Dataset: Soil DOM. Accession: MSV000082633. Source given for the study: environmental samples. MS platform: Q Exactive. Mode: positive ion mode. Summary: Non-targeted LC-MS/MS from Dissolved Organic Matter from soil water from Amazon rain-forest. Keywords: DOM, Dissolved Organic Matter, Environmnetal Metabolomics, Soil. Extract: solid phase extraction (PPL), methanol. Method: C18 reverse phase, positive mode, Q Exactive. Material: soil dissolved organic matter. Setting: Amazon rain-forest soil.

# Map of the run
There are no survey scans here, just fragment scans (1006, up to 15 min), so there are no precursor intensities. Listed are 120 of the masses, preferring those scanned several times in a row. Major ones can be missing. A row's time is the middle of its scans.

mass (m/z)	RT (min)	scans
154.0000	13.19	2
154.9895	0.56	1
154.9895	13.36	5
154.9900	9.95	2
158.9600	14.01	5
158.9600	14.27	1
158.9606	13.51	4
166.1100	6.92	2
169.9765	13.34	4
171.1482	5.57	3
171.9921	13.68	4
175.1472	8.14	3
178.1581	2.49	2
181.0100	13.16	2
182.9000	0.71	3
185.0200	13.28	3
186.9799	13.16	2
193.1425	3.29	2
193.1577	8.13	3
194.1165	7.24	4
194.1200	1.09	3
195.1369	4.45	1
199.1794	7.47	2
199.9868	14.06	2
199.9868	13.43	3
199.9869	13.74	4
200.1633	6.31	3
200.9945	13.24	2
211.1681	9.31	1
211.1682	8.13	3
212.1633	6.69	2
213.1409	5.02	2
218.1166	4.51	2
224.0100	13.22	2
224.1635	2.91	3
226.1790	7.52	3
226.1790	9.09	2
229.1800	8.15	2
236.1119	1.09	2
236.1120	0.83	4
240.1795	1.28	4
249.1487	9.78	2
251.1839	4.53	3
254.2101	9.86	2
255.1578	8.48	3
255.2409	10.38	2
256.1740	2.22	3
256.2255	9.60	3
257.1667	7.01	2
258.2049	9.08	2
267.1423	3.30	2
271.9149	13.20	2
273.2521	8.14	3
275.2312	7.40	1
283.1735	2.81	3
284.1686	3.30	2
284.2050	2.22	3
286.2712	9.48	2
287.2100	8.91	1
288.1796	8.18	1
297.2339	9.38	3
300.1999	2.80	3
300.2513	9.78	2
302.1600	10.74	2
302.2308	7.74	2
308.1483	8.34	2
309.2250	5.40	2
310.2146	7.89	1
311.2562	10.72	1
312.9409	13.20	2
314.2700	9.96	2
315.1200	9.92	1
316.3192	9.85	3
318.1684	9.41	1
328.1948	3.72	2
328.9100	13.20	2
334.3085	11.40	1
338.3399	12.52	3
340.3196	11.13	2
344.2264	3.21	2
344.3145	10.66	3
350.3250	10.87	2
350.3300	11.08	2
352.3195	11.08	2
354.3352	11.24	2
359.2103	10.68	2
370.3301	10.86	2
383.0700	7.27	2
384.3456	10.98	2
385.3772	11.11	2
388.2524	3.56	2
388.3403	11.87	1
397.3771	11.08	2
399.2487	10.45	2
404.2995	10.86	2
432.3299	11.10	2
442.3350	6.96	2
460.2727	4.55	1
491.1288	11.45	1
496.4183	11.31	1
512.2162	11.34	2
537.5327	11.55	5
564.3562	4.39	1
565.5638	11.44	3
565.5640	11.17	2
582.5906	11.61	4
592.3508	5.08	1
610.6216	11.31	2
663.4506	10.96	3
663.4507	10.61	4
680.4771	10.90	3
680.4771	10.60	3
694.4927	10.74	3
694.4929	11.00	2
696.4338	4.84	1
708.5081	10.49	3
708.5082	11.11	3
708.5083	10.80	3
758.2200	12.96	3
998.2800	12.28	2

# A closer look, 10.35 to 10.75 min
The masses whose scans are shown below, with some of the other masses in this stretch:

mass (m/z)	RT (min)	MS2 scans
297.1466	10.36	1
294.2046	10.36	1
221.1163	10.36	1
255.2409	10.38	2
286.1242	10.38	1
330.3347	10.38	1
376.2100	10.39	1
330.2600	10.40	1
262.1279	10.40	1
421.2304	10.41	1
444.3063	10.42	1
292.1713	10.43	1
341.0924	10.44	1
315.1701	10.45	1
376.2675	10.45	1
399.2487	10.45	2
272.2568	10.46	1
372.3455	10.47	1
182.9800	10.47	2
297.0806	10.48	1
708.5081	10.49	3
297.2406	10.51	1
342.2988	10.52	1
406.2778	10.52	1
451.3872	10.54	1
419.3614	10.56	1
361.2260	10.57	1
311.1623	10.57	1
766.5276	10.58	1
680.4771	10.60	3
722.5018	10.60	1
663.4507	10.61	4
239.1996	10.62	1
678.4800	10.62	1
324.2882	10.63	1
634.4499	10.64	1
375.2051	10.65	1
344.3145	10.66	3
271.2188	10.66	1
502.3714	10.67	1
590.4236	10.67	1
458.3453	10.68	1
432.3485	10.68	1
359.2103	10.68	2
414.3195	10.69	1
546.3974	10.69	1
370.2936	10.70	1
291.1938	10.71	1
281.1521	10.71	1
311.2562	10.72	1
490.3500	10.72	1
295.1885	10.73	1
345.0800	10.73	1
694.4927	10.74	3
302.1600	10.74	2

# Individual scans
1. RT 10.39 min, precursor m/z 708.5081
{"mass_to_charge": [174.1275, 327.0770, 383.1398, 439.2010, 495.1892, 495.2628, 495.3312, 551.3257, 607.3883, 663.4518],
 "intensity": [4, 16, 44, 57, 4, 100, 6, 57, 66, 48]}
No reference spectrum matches. Tentative formulas, best first: C44H71NO4P+, score 0.21. Mass differences fit C2H7N to 663.4518.

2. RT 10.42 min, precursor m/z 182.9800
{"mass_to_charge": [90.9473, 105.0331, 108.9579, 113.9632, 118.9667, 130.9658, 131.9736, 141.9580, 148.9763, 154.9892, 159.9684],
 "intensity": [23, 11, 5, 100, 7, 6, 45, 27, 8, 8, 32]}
Reads as inorganic or metal-containing ion. Confidence 0.80.

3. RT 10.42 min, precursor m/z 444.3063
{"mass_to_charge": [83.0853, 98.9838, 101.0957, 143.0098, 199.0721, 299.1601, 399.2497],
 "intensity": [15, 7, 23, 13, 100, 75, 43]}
Ion C20H47NO7P+, likely [M+NH4]+ of C20H43O7P; structure open. Confidence 0.84.
Structure candidates for C20H43O7P [M+NH4]+, most likely first: CCCCCCOCCOP(=O)(OCCOCCCC)OCCOCCCC (in silico): 10% | none of these: 90%
Assigned peaks: 83.0853 C6H11+ | 98.9838 H4O4P+ | 101.0957 C6H13O+ | 143.0098 C2H8O5P+ | 199.0721 C6H16O5P+ | 299.1601 C12H28O6P+ | 399.2497 C18H40O7P+ (C2H7N lost)

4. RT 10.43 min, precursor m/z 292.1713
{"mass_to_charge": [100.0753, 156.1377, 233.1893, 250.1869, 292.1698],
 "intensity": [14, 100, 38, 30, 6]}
Best ion formula, uncertain: C17H26NOS+. Another ion of the same compound would help confirm this. Confidence 0.70.
Assigned peaks: 100.0753 C5H10NO+ | 156.1377 C9H18NO+ | 233.1893 C16H25O+ (CHNS lost) | 292.1698 precursor

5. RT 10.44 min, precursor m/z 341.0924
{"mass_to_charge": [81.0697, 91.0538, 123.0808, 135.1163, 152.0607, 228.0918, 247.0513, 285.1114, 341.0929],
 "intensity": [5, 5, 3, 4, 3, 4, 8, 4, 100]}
[M+H]+ of C19H17O4P, probably Diphenylcresyl phosphate, Cc1ccccc1OP(=O)(Oc1ccccc1)Oc1ccccc1. Confidence 0.82.
Structure candidates for C19H17O4P [M+H]+, most likely first: Diphenylcresyl phosphate, Cc1ccccc1OP(=O)(Oc1ccccc1)Oc1ccccc1: 82% | none of these: 18%
Assigned peaks: 81.0697 C6H9+ | 91.0538 C7H7+ (*c1ccccc1C) | 123.0808 C8H11O+ | 152.0607 C12H8+• | 228.0918 C18H12+• | 247.0513 C13H12O3P+ (*P(=O)(Oc1ccccc1)Oc1ccccc1C) | 341.0929 precursor

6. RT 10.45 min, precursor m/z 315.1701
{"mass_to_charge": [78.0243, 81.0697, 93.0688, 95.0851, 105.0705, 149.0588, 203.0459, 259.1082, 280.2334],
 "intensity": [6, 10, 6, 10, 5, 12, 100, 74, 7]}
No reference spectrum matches. Tentative formulas, best first: C16H28O4P+, score 0.28. Mass differences fit C4H8 to 259.1082. Low-mass fragments fit 95.0851 C7H11+, 93.0688 C7H9+, 81.0697 C6H9+.

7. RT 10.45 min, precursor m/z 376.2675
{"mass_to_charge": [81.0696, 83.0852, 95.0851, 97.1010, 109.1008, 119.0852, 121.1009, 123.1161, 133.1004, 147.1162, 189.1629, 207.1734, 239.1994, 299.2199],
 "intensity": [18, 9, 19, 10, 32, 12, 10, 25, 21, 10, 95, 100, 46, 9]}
Ion C19H38NO6+, likely [M+NH4]+ of C19H34O6; structure open. Confidence 0.99.
Assigned peaks: 81.0696 C6H9+ | 83.0852 C6H11+ | 95.0851 C7H11+ | 97.1010 C7H13+ | 109.1008 C8H13+ | 119.0852 C9H11+ | 121.1009 C9H13+ | 123.1161 C9H15+ | 133.1004 C10H13+ | 147.1162 C11H15+ | 189.1629 C14H21+ | 239.1994 C15H27O2+ | 299.2199 C17H31O4+ (C2H7NO2 lost)

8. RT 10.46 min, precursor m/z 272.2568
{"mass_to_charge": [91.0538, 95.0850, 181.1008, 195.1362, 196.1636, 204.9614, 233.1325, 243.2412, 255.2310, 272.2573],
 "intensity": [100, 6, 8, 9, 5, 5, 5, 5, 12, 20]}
Ion formula C16H34NO2+; adduct and structure open. Confidence 0.97.
Assigned peaks: 91.0538 C7H7+ | 95.0850 C7H11+ | 255.2310 C16H31O2+ (NH3 lost) | 272.2573 precursor

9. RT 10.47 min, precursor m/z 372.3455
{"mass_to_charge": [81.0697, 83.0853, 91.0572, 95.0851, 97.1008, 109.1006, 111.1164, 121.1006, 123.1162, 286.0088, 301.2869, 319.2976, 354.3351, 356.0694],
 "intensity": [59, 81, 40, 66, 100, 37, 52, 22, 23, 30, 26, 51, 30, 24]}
Ion formula C22H46NO3+; adduct and structure open. Confidence 1.00.
Assigned peaks: 81.0697 C6H9+ | 83.0853 C6H11+ | 95.0851 C7H11+ | 97.1008 C7H13+ | 109.1006 C8H13+ | 111.1164 C8H15+ | 121.1006 C9H13+ | 123.1162 C9H15+ | 301.2869 C22H37+ | 319.2976 C22H39O+ (2 H2O + NH3 lost) | 354.3351 C22H44NO2+ (H2O lost)

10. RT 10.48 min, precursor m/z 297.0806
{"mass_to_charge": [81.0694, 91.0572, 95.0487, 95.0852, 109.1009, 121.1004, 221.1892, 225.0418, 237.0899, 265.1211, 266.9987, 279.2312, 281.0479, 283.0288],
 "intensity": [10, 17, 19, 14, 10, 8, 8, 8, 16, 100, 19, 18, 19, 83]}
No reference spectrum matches. No confident formula. Low-mass fragments fit 109.1009 C8H13+, 95.0852 C7H11+, 95.0487 C6H7O+, 81.0694 C6H9+.

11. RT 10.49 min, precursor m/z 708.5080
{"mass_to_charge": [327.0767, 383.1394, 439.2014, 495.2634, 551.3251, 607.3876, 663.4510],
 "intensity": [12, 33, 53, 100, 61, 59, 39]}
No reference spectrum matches. Tentative formulas, best first: C44H71NO4P+, score 0.20. Mass differences fit C2H7N to 663.4510.

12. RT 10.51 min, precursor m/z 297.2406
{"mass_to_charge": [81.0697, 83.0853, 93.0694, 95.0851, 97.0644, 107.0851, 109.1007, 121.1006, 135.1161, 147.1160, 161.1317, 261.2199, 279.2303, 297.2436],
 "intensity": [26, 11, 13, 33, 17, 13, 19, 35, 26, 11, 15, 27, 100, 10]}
Ion formula C18H33O3+; adduct and structure open. Confidence 1.00.
Assigned peaks: 81.0697 C6H9+ | 83.0853 C6H11+ | 93.0694 C7H9+ | 95.0851 C7H11+ | 97.0644 C6H9O+ | 107.0851 C8H11+ | 109.1007 C8H13+ | 121.1006 C9H13+ | 135.1161 C10H15+ | 147.1160 C11H15+ | 161.1317 C12H17+ | 261.2199 C18H29O+ (2 H2O lost) | 279.2303 C18H31O2+ (H2O lost) | 297.2436 precursor

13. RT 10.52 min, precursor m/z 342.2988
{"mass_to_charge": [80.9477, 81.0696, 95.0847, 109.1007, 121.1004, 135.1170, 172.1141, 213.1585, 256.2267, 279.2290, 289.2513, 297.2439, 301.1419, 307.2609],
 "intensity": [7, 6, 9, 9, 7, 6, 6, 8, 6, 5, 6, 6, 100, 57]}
Ion formula C20H40NO3+; adduct and structure open. This scan alone may not settle the call.

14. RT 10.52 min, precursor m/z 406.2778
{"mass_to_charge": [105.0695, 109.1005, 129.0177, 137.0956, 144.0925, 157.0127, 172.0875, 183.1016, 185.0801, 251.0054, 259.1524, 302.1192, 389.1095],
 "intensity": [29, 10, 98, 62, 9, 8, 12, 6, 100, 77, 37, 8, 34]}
Tentatively CCCCCCOC(=O)C(O)(CC(=O)OCCCC)CC(=O)OCCCC or a related isomer (C20H36O7, [M+NH4]+). Confidence 0.53.
Structure candidates for C20H36O7 [M+NH4]+, most likely first: CCCCCCOC(=O)C(O)(CC(=O)OCCCC)CC(=O)OCCCC: 25% | CCCCCCOC(=O)CC(O)(CC(=O)OCCCC)C(=O)OCCCC (in silico): 10% | none of these: 65%
Assigned peaks: 105.0695 C8H9+ | 109.1005 C8H13+ | 129.0177 C5H5O4+ | 137.0956 C9H13O+ | 157.0127 C6H5O5+ | 172.0875 C12H12O+• | 183.1016 C10H15O3+ | 185.0801 C9H13O4+ | 259.1524 C13H23O5+

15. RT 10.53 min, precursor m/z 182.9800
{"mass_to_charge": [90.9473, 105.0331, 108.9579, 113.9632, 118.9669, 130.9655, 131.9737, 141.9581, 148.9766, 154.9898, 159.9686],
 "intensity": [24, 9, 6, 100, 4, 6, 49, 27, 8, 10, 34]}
Reads as inorganic or metal-containing ion. Confidence 0.80.

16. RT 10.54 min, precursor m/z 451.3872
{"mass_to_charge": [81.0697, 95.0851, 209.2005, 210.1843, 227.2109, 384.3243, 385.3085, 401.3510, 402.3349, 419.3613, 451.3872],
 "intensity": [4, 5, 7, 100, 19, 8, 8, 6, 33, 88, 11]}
Ion formula C27H51N2O3+; adduct and structure open. Confidence 0.97.
Assigned peaks: 81.0697 C6H9+ | 95.0851 C7H11+ | 209.2005 C13H25N2+ | 210.1843 C13H24NO+ | 227.2109 C13H27N2O+ | 384.3243 C26H42NO+ | 401.3510 C26H45N2O+ | 402.3349 C26H44NO2+ | 419.3613 C26H47N2O2+ (CH4O lost) | 451.3872 precursor

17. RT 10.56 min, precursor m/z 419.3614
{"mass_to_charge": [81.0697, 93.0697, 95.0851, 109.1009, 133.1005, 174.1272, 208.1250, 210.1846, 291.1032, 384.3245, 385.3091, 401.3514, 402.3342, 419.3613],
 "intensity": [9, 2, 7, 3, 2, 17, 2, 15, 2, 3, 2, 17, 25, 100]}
Ion formula C26H47N2O2+; adduct and structure open. Confidence 0.99.
Assigned peaks: 81.0697 C6H9+ | 93.0697 C7H9+ | 95.0851 C7H11+ | 109.1009 C8H13+ | 133.1005 C10H13+ | 174.1272 C12H16N+ | 210.1846 C13H24NO+ | 384.3245 C26H42NO+ (H2O + NH3 lost) | 401.3514 C26H45N2O+ (H2O lost) | 402.3342 C26H44NO2+ (NH3 lost) | 419.3613 precursor

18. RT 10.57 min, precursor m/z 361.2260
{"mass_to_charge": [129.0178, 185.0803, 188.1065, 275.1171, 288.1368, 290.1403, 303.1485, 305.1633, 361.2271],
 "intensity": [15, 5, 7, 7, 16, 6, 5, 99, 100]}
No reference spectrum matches. Tentative formulas, best first: C24H29N2O+, score 0.75. If right, neutral C24H28N2O, [M+H]+. Assuming C24H29N2O+: peaks explained: 305.1633 C20H21N2O+, 303.1485 C20H19N2O+, 288.1368 C20H18NO+, 275.1171 C18H15N2O+, 188.1065 C12H14NO+. Mass differences fit C4H8 to 305.1633.

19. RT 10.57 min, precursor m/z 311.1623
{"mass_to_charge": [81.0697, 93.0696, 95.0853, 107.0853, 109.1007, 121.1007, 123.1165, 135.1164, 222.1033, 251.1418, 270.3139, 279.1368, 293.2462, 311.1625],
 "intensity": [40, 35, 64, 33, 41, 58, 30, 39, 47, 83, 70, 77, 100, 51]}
Ion formula C20H23O3+; adduct and structure open. This scan alone may not settle the call. Confidence 0.97.
Assigned peaks: 81.0697 C6H9+ | 93.0696 C7H9+ | 95.0853 C7H11+ | 107.0853 C8H11+ | 109.1007 C8H13+ | 121.1007 C9H13+ | 123.1165 C9H15+ | 135.1164 C10H15+ | 222.1033 C16H14O+• | 251.1418 C18H19O+ (C2H4O2 lost) | 279.1368 C19H19O2+ (CH4O lost) | 311.1625 precursor

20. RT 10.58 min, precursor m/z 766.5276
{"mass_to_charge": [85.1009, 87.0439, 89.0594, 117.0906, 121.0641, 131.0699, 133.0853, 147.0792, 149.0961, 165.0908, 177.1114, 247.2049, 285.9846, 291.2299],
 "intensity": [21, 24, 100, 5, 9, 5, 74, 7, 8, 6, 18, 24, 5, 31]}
Tentatively CCCCCCCCCc1ccc(OCCOCCOCCOCCOCCOCCOCCOCCOCCOCCOCCOCCO)cc1 or a related isomer (C39H72O13, [M+NH4]+). Confidence 0.52.
Structure candidates for C39H72O13 [M+NH4]+, most likely first: CCCCCCCCCc1ccc(OCCOCCOCCOCCOCCOCCOCCOCCOCCOCCOCCOCCO)cc1: 33% | CCCCCCC(C)(C)c1ccc(OCCOCCOCCOCCOCCOCCOCCOCCOCCOCCOCCOCCO)cc1: 4% | none of these: 63%
Assigned peaks: 85.1009 C6H13+ | 87.0439 C4H7O2+ | 89.0594 C4H9O2+ | 117.0906 C6H13O2+ | 121.0641 C8H9O+ | 131.0699 C6H11O3+ | 133.0853 C6H13O3+ | 147.0792 C10H11O+ | 149.0961 C10H13O+ | 165.0908 C10H13O2+ | 177.1114 C8H17O4+ | 247.2049 C17H27O+ | 291.2299 C19H31O2+

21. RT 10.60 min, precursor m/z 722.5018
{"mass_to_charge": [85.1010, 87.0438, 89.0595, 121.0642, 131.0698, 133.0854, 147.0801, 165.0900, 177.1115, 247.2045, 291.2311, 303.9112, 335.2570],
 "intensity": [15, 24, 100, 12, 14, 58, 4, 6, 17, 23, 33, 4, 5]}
Tentatively CCCCCCCCCc1ccc(OCCOCCOCCOCCOCCOCCOCCOCCOCCOCCOCCO)cc1 or a related isomer (C37H68O12, [M+NH4]+). Confidence 0.52.
Structure candidates for C37H68O12 [M+NH4]+, most likely first: CCCCCCCCCc1ccc(OCCOCCOCCOCCOCCOCCOCCOCCOCCOCCOCCO)cc1: 37% | CCCCCCC(C)(C)c1ccc(OCCOCCOCCOCCOCCOCCOCCOCCOCCOCCOCCO)cc1: 11% | CCC(C)CCC(CC)c1ccc(OCCOCCOCCOCCOCCOCCOCCOCCOCCOCCOCCO)cc1: 6% | none of these: 46%
Assigned peaks: 85.1010 C6H13+ | 87.0438 C4H7O2+ | 89.0595 C4H9O2+ | 121.0642 C8H9O+ | 131.0698 C6H11O3+ | 133.0854 C6H13O3+ | 147.0801 C10H11O+ | 165.0900 C10H13O2+ | 177.1115 C8H17O4+ | 247.2045 C17H27O+ | 291.2311 C19H31O2+ | 335.2570 C21H35O3+

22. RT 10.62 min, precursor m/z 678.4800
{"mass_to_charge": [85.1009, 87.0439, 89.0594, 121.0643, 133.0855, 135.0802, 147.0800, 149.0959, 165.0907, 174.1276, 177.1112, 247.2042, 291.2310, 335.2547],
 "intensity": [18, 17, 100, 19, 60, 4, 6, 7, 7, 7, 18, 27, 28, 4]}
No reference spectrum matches. No confident formula. Low-mass fragments fit 174.1276 C12H16N+, 165.0907 C10H13O2+, 149.0959 C10H13O+, 133.0855 C6H13O3+, 121.0643 C8H9O+, 89.0594 C4H9O2+, 87.0439 C4H7O2+, 85.1009 C6H13+. Often a marker: 133.0855 (polyethylene glycol unit), 89.0594 (polyethylene glycol unit); isomers are possible.

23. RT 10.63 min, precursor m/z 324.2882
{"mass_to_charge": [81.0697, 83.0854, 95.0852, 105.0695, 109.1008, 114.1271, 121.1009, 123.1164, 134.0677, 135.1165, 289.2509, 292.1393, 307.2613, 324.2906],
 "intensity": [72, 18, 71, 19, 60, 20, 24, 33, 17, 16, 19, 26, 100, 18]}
Ion formula C20H38NO2+; adduct and structure open. Confidence 1.00.
Assigned peaks: 81.0697 C6H9+ | 83.0854 C6H11+ | 95.0852 C7H11+ | 105.0695 C8H9+ | 109.1008 C8H13+ | 121.1009 C9H13+ | 123.1164 C9H15+ | 135.1165 C10H15+ | 289.2509 C20H33O+ (H2O + NH3 lost) | 307.2613 C20H35O2+ (NH3 lost) | 324.2906 precursor

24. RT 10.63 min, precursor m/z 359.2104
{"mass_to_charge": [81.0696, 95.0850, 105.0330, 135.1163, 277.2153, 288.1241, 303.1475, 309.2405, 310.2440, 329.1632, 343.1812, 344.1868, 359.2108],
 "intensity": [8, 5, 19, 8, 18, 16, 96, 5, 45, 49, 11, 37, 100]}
Best ion formula, uncertain: C24H27N2O+. Confidence 0.61.
Assigned peaks: 81.0696 C6H9+ | 95.0850 C7H11+ | 105.0330 C7H5O+ | 135.1163 C10H15+ | 288.1241 C19H16N2O+• | 303.1475 C20H19N2O+ (C4H8 lost) | 329.1632 C22H21N2O+ (C2H6 lost) | 344.1868 C23H24N2O+• | 359.2108 precursor

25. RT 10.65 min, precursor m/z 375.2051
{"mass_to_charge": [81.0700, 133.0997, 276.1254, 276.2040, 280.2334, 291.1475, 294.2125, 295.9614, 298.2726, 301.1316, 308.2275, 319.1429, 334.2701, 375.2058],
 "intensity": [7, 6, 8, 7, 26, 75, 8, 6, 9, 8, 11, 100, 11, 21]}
Ion C24H27N2O2+, likely [M+H]+ of C24H26N2O2; structure open. This scan alone may not settle the call. Confidence 0.72.
Assigned peaks: 81.0700 C6H9+ | 133.0997 C10H13+ | 291.1475 C19H19N2O+ (C5H8O lost) | 301.1316 C20H17N2O+ (C4H10O lost) | 319.1429 C20H19N2O2+ (C4H8 lost) | 375.2058 precursor

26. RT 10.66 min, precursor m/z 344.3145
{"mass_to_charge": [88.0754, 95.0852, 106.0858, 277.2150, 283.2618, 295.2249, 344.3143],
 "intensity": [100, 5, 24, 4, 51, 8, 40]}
Ion C20H42NO3+, likely [M+H]+ of C20H41NO3; structure open. Confidence 0.99.
Structure candidates for C20H41NO3 [M+H]+, most likely first: N,N-bis(2-hydroxyethyl)hexadecanamide, CCCCCCCCCCCCCCCC(=O)N(CCO)CCO: 45% | 2-(2-hydroxyethylamino)ethyl hexadecanoate, CCCCCCCCCCCCCCCC(=O)OCCNCCO (in silico): 5% | none of these: 50%
Assigned peaks: 88.0754 C4H10NO+ | 95.0852 C7H11+ | 106.0858 C4H12NO2+ | 283.2618 C18H35O2+ (C2H7NO lost) | 344.3143 precursor

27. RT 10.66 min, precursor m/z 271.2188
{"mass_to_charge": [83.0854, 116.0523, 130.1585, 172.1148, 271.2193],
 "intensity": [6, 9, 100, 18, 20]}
Ion C15H31N2S+, likely [M+H]+ of C15H30N2S; structure open. Confidence 1.00. Likely class: Thioureas.
Structure candidates for C15H30N2S [M+H]+, most likely first: 1,1-dibutyl-3-cyclohexylthiourea, CCCCN(CCCC)C(=S)NC1CCCCC1: 36% | 3-cyclohexyl-1,1-bis(2-methylpropyl)thiourea, CC(C)CN(CC(C)C)C(=S)NC1CCCCC1: 15% | none of these: 49%
Assigned peaks: 83.0854 C6H11+ | 116.0523 C5H10NS+ | 130.1585 C8H20N+ | 172.1148 C9H18NS+ (C6H13N lost) | 271.2193 precursor

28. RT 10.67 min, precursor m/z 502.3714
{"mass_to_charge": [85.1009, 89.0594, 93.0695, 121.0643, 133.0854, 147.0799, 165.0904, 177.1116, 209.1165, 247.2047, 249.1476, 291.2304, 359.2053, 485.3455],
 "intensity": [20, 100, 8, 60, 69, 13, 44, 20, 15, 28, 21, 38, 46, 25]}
Ion C27H52NO7+, likely [M+NH4]+ of C27H48O7; structure open. Confidence 1.00. Likely class: Benzene and substituted derivatives.
Structure candidates for C27H48O7 [M+NH4]+, most likely first: CCCCCCC(C)(C)c1ccc(OCCOCCOCCOCCOCCOCCO)cc1: 21% | CCCCCCCCCc1ccc(OCCOCCOCCOCCOCCOCCO)cc1: 14% | none of these: 65%
Assigned peaks: 85.1009 C6H13+ | 93.0695 C7H9+ | 121.0643 C8H9O+ | 147.0799 C10H11O+ | 165.0904 C10H13O2+ | 209.1165 C12H17O3+ | 247.2047 C17H27O+ | 249.1476 C15H21O3+ | 359.2053 C18H31O7+ | 485.3455 C27H49O7+ (NH3 lost)

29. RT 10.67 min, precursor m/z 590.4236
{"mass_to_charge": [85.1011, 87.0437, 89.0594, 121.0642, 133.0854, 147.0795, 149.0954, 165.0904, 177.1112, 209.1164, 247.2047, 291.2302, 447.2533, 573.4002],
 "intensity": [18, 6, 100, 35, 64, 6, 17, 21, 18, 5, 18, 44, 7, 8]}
Tentatively CCCCCCCCCc1ccc(OCCOCCOCCOCCOCCOCCOCCOCCO)cc1 or a related isomer (C31H56O9, [M+NH4]+). Confidence 0.52.
Structure candidates for C31H56O9 [M+NH4]+, most likely first: CCCCCCCCCc1ccc(OCCOCCOCCOCCOCCOCCOCCOCCO)cc1: 30% | CCCCCCC(C)(C)c1ccc(OCCOCCOCCOCCOCCOCCOCCOCCO)cc1: 20% | none of these: 50%
Assigned peaks: 85.1011 C6H13+ | 87.0437 C4H7O2+ | 121.0642 C8H9O+ | 147.0795 C10H11O+ | 149.0954 C10H13O+ | 165.0904 C10H13O2+ | 209.1164 C12H17O3+ | 247.2047 C17H27O+ | 291.2302 C19H31O2+

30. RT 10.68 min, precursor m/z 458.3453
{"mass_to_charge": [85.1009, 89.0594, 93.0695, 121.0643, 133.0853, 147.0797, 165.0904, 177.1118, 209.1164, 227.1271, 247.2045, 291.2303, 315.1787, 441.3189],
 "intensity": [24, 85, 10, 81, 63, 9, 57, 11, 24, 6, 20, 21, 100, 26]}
Ion C25H48NO6+, likely [M+NH4]+ of C25H44O6; structure open. Confidence 1.00.
Structure candidates for C25H44O6 [M+NH4]+, most likely first: CCCCCCC(C)(C)c1ccc(OCCOCCOCCOCCOCCO)cc1: 28% | CCCCCCCCCc1ccc(OCCOCCOCCOCCOCCO)cc1: 14% | none of these: 58%
Assigned peaks: 85.1009 C6H13+ | 93.0695 C7H9+ | 121.0643 C8H9O+ | 147.0797 C10H11O+ | 165.0904 C10H13O2+ | 209.1164 C12H17O3+ | 227.1271 C12H19O4+ | 247.2045 C17H27O+ | 315.1787 C16H27O6+ | 441.3189 C25H45O6+ (NH3 lost)

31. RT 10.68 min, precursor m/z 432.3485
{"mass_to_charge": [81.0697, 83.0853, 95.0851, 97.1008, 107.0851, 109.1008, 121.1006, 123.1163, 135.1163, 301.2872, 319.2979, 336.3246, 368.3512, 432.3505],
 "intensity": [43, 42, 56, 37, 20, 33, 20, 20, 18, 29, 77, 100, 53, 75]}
Best ion formula, uncertain: C24H50NO3S+. Confidence 0.76.
Assigned peaks: 81.0697 C6H9+ | 83.0853 C6H11+ | 95.0851 C7H11+ | 97.1008 C7H13+ | 107.0851 C8H11+ | 109.1008 C8H13+ | 121.1006 C9H13+ | 123.1163 C9H15+ | 135.1163 C10H15+ | 301.2872 C22H37+ | 319.2979 C22H39O+ | 336.3246 C22H42NO+ | 368.3512 C23H46NO2+ (CH4OS lost) | 432.3505 precursor

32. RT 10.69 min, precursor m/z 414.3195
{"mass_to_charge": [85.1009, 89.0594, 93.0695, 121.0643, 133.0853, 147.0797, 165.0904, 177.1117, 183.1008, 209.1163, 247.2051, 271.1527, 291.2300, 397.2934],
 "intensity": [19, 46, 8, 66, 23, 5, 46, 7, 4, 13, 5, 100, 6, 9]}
Ion C23H44NO5+, likely [M+NH4]+ of C23H40O5; structure open. Confidence 1.00.
Assigned peaks: 85.1009 C6H13+ | 93.0695 C7H9+ | 121.0643 C8H9O+ | 147.0797 C10H11O+ | 165.0904 C10H13O2+ | 183.1008 C10H15O3+ | 209.1163 C12H17O3+ | 271.1527 C14H23O5+ | 397.2934 C23H41O5+ (NH3 lost)

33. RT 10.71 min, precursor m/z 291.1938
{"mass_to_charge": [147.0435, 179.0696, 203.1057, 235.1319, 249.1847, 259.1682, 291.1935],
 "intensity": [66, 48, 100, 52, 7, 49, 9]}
Ion formula C18H27O3+; adduct and structure open. Confidence 1.00. Likely class: Cinnamic acids and derivatives.
Assigned peaks: 147.0435 C9H7O2+ | 179.0696 C10H11O3+ | 203.1057 C13H15O2+ (C5H12O lost) | 235.1319 C14H19O3+ (C4H8 lost) | 249.1847 C16H25O2+ (C2H2O lost) | 259.1682 C17H23O2+ (CH4O lost) | 291.1935 precursor

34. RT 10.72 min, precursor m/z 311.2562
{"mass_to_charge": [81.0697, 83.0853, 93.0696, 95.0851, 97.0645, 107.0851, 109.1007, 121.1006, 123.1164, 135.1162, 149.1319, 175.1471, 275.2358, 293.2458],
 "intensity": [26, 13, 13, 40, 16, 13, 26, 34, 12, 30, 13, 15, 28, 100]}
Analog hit: FA 20:2 | [M+H]+ | delta +1.9793 | +O -CH2. Likely C19H34O3, observed as [M+H]+. The formula is firmer than the structure.
Assigned peaks: 81.0697 C6H9+ | 83.0853 C6H11+ | 93.0696 C7H9+ | 95.0851 C7H11+ | 97.0645 C6H9O+ | 107.0851 C8H11+ | 109.1007 C8H13+ | 121.1006 C9H13+ | 123.1164 C9H15+ | 135.1162 C10H15+ | 149.1319 C11H17+ | 275.2358 C19H31O+ (2 H2O lost) | 293.2458 C19H33O2+ (H2O lost)

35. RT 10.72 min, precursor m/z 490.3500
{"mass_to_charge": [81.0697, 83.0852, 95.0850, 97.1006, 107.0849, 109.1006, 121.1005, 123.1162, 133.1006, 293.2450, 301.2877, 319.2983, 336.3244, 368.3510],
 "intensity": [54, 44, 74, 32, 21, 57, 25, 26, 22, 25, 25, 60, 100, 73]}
Formula only (level 4): ion C29H48NO5+; adduct uncertain.
Assigned peaks: 81.0697 C6H9+ | 83.0852 C6H11+ | 95.0850 C7H11+ | 97.1006 C7H13+ | 107.0849 C8H11+ | 109.1006 C8H13+ | 121.1005 C9H13+ | 123.1162 C9H15+ | 133.1006 C10H13+ | 293.2450 C19H33O2+ | 301.2877 C22H37+ | 319.2983 C22H39O+ | 336.3244 C22H42NO+

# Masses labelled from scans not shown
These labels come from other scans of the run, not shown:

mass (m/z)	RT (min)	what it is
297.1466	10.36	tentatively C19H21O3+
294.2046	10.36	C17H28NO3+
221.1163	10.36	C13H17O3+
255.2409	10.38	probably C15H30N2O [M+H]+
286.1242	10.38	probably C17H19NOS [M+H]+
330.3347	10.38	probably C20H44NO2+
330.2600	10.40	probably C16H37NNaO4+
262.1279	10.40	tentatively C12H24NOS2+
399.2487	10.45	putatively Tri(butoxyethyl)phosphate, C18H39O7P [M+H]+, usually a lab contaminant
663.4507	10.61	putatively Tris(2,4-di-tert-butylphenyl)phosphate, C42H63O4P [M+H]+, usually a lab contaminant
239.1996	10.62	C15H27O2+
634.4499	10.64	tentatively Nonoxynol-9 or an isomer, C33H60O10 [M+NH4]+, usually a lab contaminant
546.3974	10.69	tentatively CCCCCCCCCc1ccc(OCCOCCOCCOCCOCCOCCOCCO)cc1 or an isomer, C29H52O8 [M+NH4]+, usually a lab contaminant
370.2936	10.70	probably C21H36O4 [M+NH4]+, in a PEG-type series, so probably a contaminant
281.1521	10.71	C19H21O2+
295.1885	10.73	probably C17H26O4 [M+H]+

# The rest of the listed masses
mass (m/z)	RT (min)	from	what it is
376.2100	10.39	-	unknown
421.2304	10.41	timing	probably [M+Na]+ of the molecule that gives 399.2487 (putatively Tri(butoxyethyl)phosphate), usually a lab contaminant
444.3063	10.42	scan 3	probably C20H43O7P [M+NH4]+
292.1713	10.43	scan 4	tentatively C17H26NOS+
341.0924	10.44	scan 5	likely Diphenylcresyl phosphate, C19H17O4P [M+H]+, usually a lab contaminant
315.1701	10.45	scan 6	unknown
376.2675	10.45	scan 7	probably C19H34O6 [M+NH4]+
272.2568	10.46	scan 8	C16H34NO2+
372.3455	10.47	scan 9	C22H46NO3+
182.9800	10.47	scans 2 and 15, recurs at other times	probably an inorganic or metal-containing ion (perhaps background, or a peak's tail)
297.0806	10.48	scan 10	unknown
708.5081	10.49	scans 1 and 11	unknown
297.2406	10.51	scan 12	C18H33O3+
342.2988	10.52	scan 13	probably C20H40NO3+
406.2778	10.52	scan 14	tentatively CCCCCCOC(=O)C(O)(CC(=O)OCCCC)CC(=O)OCCCC or an isomer, C20H36O7 [M+NH4]+, usually a lab contaminant
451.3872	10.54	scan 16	C27H51N2O3+
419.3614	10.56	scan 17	C26H47N2O2+
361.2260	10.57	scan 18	unknown
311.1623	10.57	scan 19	probably C20H23O3+
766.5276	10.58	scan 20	tentatively CCCCCCCCCc1ccc(OCCOCCOCCOCCOCCOCCOCCOCCOCCOCCOCCOCCO)cc1 or an isomer, C39H72O13 [M+NH4]+, usually a lab contaminant
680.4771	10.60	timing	probably [M+NH4]+ of the molecule that gives 663.4507 (putatively Tris(2,4-di-tert-butylphenyl)phosphate), usually a lab contaminant
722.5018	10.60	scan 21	tentatively CCCCCCCCCc1ccc(OCCOCCOCCOCCOCCOCCOCCOCCOCCOCCOCCO)cc1 or an isomer, C37H68O12 [M+NH4]+, usually a lab contaminant
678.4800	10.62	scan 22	unknown
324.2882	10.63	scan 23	C20H38NO2+
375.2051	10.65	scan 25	probably C24H26N2O2 [M+H]+
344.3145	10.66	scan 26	probably C20H41NO3 [M+H]+
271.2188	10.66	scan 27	probably C15H30N2S [M+H]+
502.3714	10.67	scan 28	probably C27H48O7 [M+NH4]+, in a PEG-type series, so probably a contaminant
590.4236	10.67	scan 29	tentatively CCCCCCCCCc1ccc(OCCOCCOCCOCCOCCOCCOCCOCCO)cc1 or an isomer, C31H56O9 [M+NH4]+, usually a lab contaminant
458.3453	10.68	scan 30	probably C25H44O6 [M+NH4]+, in a PEG-type series, so probably a contaminant
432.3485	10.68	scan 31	tentatively C24H50NO3S+
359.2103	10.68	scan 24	tentatively C24H27N2O+
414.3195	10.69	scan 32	probably C23H40O5 [M+NH4]+, in a PEG-type series, so probably a contaminant
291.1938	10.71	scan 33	C18H27O3+
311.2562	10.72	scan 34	probably C19H34O3 [M+H]+
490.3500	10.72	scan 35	C29H48NO5+
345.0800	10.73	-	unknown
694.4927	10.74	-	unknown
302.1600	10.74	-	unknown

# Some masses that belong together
- At 10.45 min, 2 masses probably come from one molecule, putatively Tri(butoxyethyl)phosphate (C18H39O7P), usually a lab contaminant: 399.2487 [M+H]+ and 421.2304 [M+Na]+.
- At 10.61 min, 2 masses probably come from one molecule, putatively Tris(2,4-di-tert-butylphenyl)phosphate (C42H63O4P), usually a lab contaminant: 663.4507 [M+H]+ and 680.4771 [M+NH4]+.